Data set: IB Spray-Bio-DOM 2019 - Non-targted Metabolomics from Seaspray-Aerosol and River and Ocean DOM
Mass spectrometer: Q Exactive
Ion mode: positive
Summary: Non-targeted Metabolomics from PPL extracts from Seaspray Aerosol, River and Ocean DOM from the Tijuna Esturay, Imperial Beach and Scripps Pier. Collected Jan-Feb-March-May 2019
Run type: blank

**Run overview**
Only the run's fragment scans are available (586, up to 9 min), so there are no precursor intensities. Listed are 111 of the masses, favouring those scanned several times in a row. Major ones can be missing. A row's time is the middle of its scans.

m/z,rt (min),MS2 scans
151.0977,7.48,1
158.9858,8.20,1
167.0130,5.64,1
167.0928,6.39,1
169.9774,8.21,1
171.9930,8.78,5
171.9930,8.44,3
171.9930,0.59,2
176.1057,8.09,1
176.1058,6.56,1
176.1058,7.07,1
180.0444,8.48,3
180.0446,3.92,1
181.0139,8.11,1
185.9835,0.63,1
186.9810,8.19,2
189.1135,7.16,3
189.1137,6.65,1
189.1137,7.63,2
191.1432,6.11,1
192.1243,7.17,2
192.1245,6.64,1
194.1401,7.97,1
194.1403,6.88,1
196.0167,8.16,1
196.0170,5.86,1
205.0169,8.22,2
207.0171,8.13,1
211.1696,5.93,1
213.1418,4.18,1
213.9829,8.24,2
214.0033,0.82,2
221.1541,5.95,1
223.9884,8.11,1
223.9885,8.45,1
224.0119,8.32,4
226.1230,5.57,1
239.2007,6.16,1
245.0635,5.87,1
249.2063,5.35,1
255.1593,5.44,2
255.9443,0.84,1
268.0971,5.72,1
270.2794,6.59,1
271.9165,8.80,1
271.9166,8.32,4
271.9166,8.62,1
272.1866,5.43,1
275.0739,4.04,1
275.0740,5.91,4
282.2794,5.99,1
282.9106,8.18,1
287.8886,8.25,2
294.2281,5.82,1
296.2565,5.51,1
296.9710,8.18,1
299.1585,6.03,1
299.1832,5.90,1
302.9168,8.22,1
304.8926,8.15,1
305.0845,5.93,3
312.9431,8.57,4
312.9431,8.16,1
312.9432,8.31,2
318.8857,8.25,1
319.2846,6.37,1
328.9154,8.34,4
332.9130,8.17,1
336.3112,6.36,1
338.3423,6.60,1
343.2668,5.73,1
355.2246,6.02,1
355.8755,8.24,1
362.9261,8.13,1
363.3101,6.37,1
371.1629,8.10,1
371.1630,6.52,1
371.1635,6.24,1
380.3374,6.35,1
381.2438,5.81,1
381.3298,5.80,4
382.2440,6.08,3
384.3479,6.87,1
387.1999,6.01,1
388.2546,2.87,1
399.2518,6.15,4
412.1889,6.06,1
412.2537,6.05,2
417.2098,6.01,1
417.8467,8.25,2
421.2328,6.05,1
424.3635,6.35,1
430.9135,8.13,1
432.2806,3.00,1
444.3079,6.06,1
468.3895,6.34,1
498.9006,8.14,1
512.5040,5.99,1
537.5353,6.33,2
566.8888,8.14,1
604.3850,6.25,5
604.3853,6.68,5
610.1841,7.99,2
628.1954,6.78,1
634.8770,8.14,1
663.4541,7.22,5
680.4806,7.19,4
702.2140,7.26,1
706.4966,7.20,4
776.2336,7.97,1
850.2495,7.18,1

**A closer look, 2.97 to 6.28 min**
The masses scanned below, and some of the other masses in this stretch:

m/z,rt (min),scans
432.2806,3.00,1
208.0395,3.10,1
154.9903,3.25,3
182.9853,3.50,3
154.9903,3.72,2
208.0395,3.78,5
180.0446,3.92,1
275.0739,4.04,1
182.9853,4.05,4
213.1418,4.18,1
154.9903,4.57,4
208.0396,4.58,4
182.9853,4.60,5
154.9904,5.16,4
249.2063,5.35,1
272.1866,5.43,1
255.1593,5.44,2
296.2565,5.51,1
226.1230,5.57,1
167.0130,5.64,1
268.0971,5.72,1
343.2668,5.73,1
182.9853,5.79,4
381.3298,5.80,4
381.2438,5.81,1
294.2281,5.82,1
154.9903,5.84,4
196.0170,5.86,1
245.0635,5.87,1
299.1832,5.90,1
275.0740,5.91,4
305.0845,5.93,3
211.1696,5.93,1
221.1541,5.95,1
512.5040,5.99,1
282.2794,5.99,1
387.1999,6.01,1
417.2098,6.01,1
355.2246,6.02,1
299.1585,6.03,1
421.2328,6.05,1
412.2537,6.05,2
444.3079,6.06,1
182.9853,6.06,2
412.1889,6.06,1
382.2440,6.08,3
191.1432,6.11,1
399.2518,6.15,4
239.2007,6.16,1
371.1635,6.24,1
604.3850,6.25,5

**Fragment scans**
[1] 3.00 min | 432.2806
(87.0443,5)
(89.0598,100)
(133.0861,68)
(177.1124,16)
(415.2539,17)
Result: Likely Nonaethylene glycol, OCCOCCOCCOCCOCCOCCOCCOCCOCCO (C18H38O10, [M+NH4]+). Class: Organooxygen compounds.
Possible structures for C18H38O10 [M+NH4]+ (probability):
- Nonaethylene glycol, OCCOCCOCCOCCOCCOCCOCCOCCOCCO (0.88)
- something else (0.12)
Peak assignments:
- 415.2539 = C18H39O10+
- 177.1124 = C8H17O4+
- 133.0861 = C6H13O3+
- 89.0598 = C4H9O2+
- 87.0443 = C4H7O2+

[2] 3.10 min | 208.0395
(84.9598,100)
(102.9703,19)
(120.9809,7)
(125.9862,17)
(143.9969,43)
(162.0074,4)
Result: Probably not a sample metabolite as such: calcium adduct ion, CaC7H10N3O2+.

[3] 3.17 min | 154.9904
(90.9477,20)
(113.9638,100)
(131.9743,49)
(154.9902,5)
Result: Probably not a sample metabolite as such: iron adduct ion, FeC4H7N2O+.

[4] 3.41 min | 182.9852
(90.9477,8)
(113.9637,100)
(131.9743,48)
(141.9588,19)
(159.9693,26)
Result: Reads as inorganic or metal-containing ion.

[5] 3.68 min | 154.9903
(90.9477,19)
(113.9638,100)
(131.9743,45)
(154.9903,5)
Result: Reads as inorganic or metal-containing ion.

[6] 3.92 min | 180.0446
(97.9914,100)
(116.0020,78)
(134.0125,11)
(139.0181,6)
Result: Probably not a sample metabolite as such: calcium adduct ion, CaC6H10N3O+.

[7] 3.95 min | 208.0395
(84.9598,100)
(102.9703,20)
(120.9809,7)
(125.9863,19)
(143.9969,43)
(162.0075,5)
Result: Probably not a sample metabolite as such: calcium adduct ion, CaC7H10N3O2+.

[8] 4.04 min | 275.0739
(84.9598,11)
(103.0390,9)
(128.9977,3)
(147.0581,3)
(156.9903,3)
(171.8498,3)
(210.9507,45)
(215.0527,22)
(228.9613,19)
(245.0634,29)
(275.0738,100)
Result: Tentative composition C9H16NaO8+.

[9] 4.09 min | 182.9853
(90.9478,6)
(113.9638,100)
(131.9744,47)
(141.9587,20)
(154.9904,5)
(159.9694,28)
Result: Reads as inorganic or metal-containing ion.

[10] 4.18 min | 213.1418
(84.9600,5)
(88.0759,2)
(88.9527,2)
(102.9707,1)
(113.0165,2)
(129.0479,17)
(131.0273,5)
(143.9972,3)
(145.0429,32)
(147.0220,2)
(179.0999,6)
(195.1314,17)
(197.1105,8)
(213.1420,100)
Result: Mass differences fit H2O to 195.1314.

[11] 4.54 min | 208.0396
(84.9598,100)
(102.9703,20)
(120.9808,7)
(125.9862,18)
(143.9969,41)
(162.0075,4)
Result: Probably not a sample metabolite as such: calcium adduct ion, CaC7H10N3O2+.

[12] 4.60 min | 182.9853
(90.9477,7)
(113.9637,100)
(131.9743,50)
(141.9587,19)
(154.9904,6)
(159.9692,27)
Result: Reads as inorganic or metal-containing ion.

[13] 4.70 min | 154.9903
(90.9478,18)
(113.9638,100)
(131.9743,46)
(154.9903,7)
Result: Probably not a sample metabolite as such: iron adduct ion, FeC4H7N2O+.

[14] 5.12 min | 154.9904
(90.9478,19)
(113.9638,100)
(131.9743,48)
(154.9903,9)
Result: Probably not a sample metabolite as such: iron adduct ion, FeC4H7N2O+.

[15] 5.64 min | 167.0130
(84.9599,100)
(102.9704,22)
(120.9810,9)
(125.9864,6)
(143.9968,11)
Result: Reads as inorganic or metal-containing ion.

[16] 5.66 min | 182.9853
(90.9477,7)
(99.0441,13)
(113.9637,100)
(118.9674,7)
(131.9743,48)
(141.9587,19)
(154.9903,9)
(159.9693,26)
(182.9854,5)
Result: Reads as inorganic or metal-containing ion.

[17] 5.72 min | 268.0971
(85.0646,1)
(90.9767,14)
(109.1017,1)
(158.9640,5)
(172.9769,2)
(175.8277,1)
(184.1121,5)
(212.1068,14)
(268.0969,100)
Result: Tentative composition C16H14NO3+.

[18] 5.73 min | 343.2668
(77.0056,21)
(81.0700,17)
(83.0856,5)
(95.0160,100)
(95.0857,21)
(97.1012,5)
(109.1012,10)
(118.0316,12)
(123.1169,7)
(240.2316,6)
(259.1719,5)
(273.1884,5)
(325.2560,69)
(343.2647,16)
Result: Likely formula C20H38O2S ([M+H]+, ion C20H39O2S+).
Possible structures for C20H38O2S [M+H]+ (probability):
- CCCCCC=CCC=CCCCCCCCCS(=O)CCO (in silico) (0.18)
- something else (0.82)
Peak assignments:
- 343.2647 = C20H39O2S+ (precursor)
- 325.2560 = C20H37OS+
- 273.1884 = C15H29O2S+
- 259.1719 = C14H27O2S+
- 123.1169 = C9H15+
- 109.1012 = C8H13+
- 97.1012 = C7H13+
- 95.0857 = C7H11+
- 95.0160 = C2H7O2S+
- 83.0856 = C6H11+
- 81.0700 = C6H9+
- 77.0056 = C2H5OS+

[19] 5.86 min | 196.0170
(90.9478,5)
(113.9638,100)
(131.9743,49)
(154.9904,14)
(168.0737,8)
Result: Reads as inorganic or metal-containing ion.

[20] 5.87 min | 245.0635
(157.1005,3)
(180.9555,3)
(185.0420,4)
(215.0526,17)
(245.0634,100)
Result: Tentative composition C8H14NaO7+. A better scan would help confirm this.
Peak assignments:
- 245.0634 = C8H14NaO7+ (precursor)
- 215.0526 = C7H12NaO6+
- 185.0420 = C6H10NaO5+

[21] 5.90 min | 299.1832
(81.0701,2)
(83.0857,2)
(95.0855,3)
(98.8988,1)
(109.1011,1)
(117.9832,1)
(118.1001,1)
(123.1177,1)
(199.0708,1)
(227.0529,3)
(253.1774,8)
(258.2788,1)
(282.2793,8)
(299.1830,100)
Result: Ion formula C14H28NaO5+; adduct and structure open. This ion alone may not settle the call.

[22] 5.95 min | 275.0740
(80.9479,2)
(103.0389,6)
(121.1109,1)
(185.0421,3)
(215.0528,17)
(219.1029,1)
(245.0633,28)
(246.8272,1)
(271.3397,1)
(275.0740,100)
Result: Tentative composition C9H16NaO8+.
Possible structures for C9H16O8 [M+Na]+ (probability):
- acetyloxymethoxymethoxymethoxymethoxymethyl acetate, CC(=O)OCOCOCOCOCOC(C)=O (0.28)
- something else (0.72)
Peak assignments:
- 275.0740 = C9H16NaO8+ (precursor)
- 245.0633 = C8H14NaO7+
- 215.0528 = C7H12NaO6+
- 185.0421 = C6H10NaO5+
- 103.0389 = C4H7O3+

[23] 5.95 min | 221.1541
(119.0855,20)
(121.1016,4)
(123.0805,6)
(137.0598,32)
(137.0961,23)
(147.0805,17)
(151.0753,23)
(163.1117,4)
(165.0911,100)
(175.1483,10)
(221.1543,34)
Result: [M+H]+ of C14H20O2; best candidate, uncertain: 2,6-Di-tert-butyl-1,4-benzoquinone, CC(C)(C)C1=CC(=O)C=C(C(C)(C)C)C1=O.
Possible structures for C14H20O2 [M+H]+ (probability):
- 2,6-Di-tert-butyl-1,4-benzoquinone, CC(C)(C)C1=CC(=O)C=C(C(C)(C)C)C1=O (0.63)
- CC(C)(C)C1=CC(=O)C(C(C)(C)C)=CC1=O (0.07)
- 2,2,5,7,8-Pentamethyl-6-chromanol, Cc1c(C)c2c(c(C)c1O)CCC(C)(C)O2 (0.06)
- 2,6-di(butan-2-yl)cyclohexa-2,5-diene-1,4-dione, CCC(C)C1=CC(=O)C=C(C(C)CC)C1=O (0.04)
- something else (0.20)
Peak assignments:
- 221.1543 = C14H21O2+ (precursor)
- 175.1483 = C13H19+
- 165.0911 = C10H13O2+
- 163.1117 = C11H15O+
- 151.0753 = C9H11O2+
- 147.0805 = C10H11O+
- 137.0961 = C9H13O+
- 137.0598 = C8H9O2+
- 123.0805 = C8H11O+
- 121.1016 = C9H13+
- 119.0855 = C9H11+

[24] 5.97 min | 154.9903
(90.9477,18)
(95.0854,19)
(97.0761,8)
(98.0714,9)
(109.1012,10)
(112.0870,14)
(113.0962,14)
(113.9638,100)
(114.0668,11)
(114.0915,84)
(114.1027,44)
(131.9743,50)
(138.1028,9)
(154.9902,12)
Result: Probably not a sample metabolite as such: iron adduct ion, FeC4H7N2O+. A better scan would help confirm this.

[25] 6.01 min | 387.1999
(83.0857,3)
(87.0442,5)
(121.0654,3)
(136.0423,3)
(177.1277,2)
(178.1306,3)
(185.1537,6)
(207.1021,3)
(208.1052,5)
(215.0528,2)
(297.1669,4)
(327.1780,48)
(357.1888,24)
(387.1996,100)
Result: Tentative composition C17H32NaO8+.
Peak assignments:
- 387.1996 = C17H32NaO8+ (precursor)
- 357.1888 = C16H30NaO7+
- 327.1780 = C15H28NaO6+
- 297.1669 = C14H26NaO5+
- 215.0528 = C7H12NaO6+
- 207.1021 = C12H15O3+
- 185.1537 = C11H21O2+
- 177.1277 = C12H17O+
- 121.0654 = C8H9O+
- 87.0442 = C4H7O2+
- 83.0857 = C6H11+

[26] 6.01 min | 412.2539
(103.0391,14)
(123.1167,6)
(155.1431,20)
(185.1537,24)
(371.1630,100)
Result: Likely formula C18H34O9 ([M+NH4]+, ion C18H38NO9+). Much of the strong signal is not assigned to this ion.

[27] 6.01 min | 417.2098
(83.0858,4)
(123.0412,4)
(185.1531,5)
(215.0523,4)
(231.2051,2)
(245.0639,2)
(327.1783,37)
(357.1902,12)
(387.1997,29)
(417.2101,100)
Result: Comes out with scan 26, and the two masses fit one molecule, C18H34O9, as [M+NH4]+ there and [M+Na]+ here. That would make the ion C18H34NaO9+.
Peak assignments:
- 417.2101 = C18H34NaO9+ (precursor)
- 387.1997 = C17H32NaO8+
- 357.1902 = C18H29O7+
- 327.1783 = C15H28NaO6+
- 245.0639 = C8H14NaO7+
- 215.0523 = C7H12NaO6+
- 185.1531 = C11H21O2+
- 123.0412 = C5H8NaO2+
- 83.0858 = C6H11+

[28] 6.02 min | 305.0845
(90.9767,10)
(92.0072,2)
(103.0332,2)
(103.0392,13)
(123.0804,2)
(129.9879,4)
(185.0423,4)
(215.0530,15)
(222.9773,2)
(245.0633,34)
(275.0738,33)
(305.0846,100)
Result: Tentative composition C10H18NaO9+.
Peak assignments:
- 305.0846 = C10H18NaO9+ (precursor)
- 275.0738 = C9H16NaO8+
- 245.0633 = C8H14NaO7+
- 215.0530 = C7H12NaO6+
- 185.0423 = C6H10NaO5+
- 123.0804 = C8H11O+
- 103.0392 = C4H7O3+

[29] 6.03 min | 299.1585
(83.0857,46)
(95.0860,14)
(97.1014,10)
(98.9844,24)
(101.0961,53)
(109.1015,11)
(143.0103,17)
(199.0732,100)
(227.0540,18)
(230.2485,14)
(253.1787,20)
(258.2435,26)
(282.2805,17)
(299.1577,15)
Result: No annotation.

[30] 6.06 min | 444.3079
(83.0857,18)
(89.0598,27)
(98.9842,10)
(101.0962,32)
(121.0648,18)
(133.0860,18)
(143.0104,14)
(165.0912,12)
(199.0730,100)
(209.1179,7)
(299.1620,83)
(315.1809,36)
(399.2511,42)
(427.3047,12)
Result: Tentative composition C20H47NO7P+. A better scan would help confirm this.
Peak assignments:
- 399.2511 = C18H40O7P+
- 299.1620 = C12H28O6P+
- 209.1179 = C12H17O3+
- 199.0730 = C6H16O5P+
- 165.0912 = C10H13O2+
- 143.0104 = C2H8O5P+
- 133.0860 = C6H13O3+
- 121.0648 = C8H9O+
- 101.0962 = C6H13O+
- 98.9842 = H4O4P+
- 89.0598 = C4H9O2+
- 83.0857 = C6H11+

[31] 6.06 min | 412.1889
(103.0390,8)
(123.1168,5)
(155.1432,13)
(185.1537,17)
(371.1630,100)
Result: Candidate ion formulas, none certain: C20H31NO6P+, score 0.43.

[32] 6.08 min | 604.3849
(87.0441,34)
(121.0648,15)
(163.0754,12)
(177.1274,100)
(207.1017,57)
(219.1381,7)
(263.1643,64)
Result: Likely Cc1cc(CCC(=O)OCCOCCOCCOC(=O)CCc2cc(C)c(O)c(C(C)(C)C)c2)cc(C(C)(C)C)c1O (C34H50O8, [M+NH4]+). Class: Benzene and substituted derivatives.
Possible structures for C34H50O8 [M+NH4]+ (probability):
- Cc1cc(CCC(=O)OCCOCCOCCOC(=O)CCc2cc(C)c(O)c(C(C)(C)C)c2)cc(C(C)(C)C)c1O (0.85)
- something else (0.15)
Peak assignments:
- 263.1643 = C16H23O3+
- 219.1381 = C14H19O2+
- 207.1017 = C12H15O3+
- 177.1274 = C12H17O+
- 163.0754 = C10H11O2+
- 121.0648 = C8H9O+
- 87.0441 = C4H7O2+

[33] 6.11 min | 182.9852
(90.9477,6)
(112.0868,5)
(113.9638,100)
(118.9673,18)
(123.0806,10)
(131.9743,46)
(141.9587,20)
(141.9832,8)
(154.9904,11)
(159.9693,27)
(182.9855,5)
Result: Reads as inorganic or metal-containing ion. A better scan would help confirm this.

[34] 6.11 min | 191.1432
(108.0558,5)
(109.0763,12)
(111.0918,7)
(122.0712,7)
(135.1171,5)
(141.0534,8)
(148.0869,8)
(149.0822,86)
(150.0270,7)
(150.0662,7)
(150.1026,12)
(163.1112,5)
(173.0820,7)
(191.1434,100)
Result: Tentative composition C13H19O+. The call may need more than this one scan.

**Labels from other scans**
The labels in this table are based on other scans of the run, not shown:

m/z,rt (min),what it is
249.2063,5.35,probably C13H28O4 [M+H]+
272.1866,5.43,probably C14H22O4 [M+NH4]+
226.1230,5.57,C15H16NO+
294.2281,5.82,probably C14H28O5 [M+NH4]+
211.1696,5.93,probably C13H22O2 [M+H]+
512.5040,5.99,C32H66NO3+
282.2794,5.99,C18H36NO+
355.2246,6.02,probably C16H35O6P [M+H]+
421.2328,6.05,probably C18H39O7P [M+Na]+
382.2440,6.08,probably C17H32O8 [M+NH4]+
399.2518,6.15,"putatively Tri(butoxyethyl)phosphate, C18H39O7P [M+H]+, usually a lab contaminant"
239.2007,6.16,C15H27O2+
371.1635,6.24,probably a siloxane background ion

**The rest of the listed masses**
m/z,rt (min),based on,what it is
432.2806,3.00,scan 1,"likely Nonaethylene glycol, C18H38O10 [M+NH4]+, usually a lab contaminant"
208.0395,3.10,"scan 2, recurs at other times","probably a calcium adduct ion (perhaps background, or a peak's tail)"
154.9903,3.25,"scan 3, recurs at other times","probably an iron adduct ion (perhaps background, or a peak's tail)"
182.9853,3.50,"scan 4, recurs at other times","probably an inorganic or metal-containing ion (perhaps background, or a peak's tail)"
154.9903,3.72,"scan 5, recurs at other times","probably an inorganic or metal-containing ion (perhaps background, or a peak's tail)"
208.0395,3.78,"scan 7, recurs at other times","probably a calcium adduct ion (perhaps background, or a peak's tail)"
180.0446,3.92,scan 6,probably a calcium adduct ion
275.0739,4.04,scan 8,tentatively C9H16NaO8+
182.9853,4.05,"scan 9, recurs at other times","probably an inorganic or metal-containing ion (perhaps background, or a peak's tail)"
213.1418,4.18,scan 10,unlabelled
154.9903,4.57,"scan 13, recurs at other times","probably an iron adduct ion (perhaps background, or a peak's tail)"
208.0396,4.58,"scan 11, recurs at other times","probably a calcium adduct ion (perhaps background, or a peak's tail)"
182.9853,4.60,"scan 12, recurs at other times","probably an inorganic or metal-containing ion (perhaps background, or a peak's tail)"
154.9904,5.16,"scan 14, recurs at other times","probably an iron adduct ion (perhaps background, or a peak's tail)"
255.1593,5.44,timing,probably [M+H]+ of the molecule that gives 272.1866 (C14H22O4)
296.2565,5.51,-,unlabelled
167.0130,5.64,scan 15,probably an inorganic or metal-containing ion
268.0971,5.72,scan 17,tentatively C16H14NO3+
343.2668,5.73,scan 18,probably C20H38O2S [M+H]+
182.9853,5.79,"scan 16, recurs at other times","probably an inorganic or metal-containing ion (perhaps background, or a peak's tail)"
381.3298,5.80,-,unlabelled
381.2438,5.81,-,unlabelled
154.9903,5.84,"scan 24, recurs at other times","probably an iron adduct ion (perhaps background, or a peak's tail)"
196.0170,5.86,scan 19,probably an inorganic or metal-containing ion
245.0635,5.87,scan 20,tentatively C8H14NaO7+
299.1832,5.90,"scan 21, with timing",probably [M+Na]+ of the molecule that gives 294.2281 (C14H28O5)
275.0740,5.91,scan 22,tentatively C9H16NaO8+
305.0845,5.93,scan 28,tentatively C10H18NaO9+
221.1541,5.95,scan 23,"tentatively 2,6-Di-tert-butyl-1,4-benzoquinone, C14H20O2 [M+H]+, usually a lab contaminant"
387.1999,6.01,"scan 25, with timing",probably [M+Na]+ of the molecule that gives 382.2440 (C17H32O8)
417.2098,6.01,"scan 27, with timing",probably [M+Na]+ of the molecule that gives 412.2537 (C18H34O9)
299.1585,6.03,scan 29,unlabelled
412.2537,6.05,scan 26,probably C18H34O9 [M+NH4]+ (the spectrum may be mixed)
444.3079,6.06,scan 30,tentatively C20H47NO7P+
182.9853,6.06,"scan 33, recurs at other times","probably an inorganic or metal-containing ion (perhaps background, or a peak's tail)"
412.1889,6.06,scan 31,unlabelled
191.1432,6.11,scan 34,tentatively C13H19O+
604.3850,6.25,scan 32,"likely Cc1cc(CCC(=O)OCCOCCOCCOC(=O)CCc2cc(C)c(O)c(C(C)(C)C)c2)cc(C(C)(C)C)c1O, C34H50O8 [M+NH4]+, usually a lab contaminant"

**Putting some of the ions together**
- At 5.43 min, 2 masses probably come from one molecule, C14H22O4: 272.1866 [M+NH4]+ and 255.1593 [M+H]+.
- At 5.82 min, 2 masses probably come from one molecule, C14H28O5: 294.2281 [M+NH4]+ and 299.1832 [M+Na]+.
- At 6.05 min, 2 masses probably come from one molecule, C18H34O9: 412.2537 [M+NH4]+ and 417.2098 [M+Na]+.
- At 6.08 min, 2 masses probably come from one molecule, C17H32O8: 382.2440 [M+NH4]+ and 387.1999 [M+Na]+.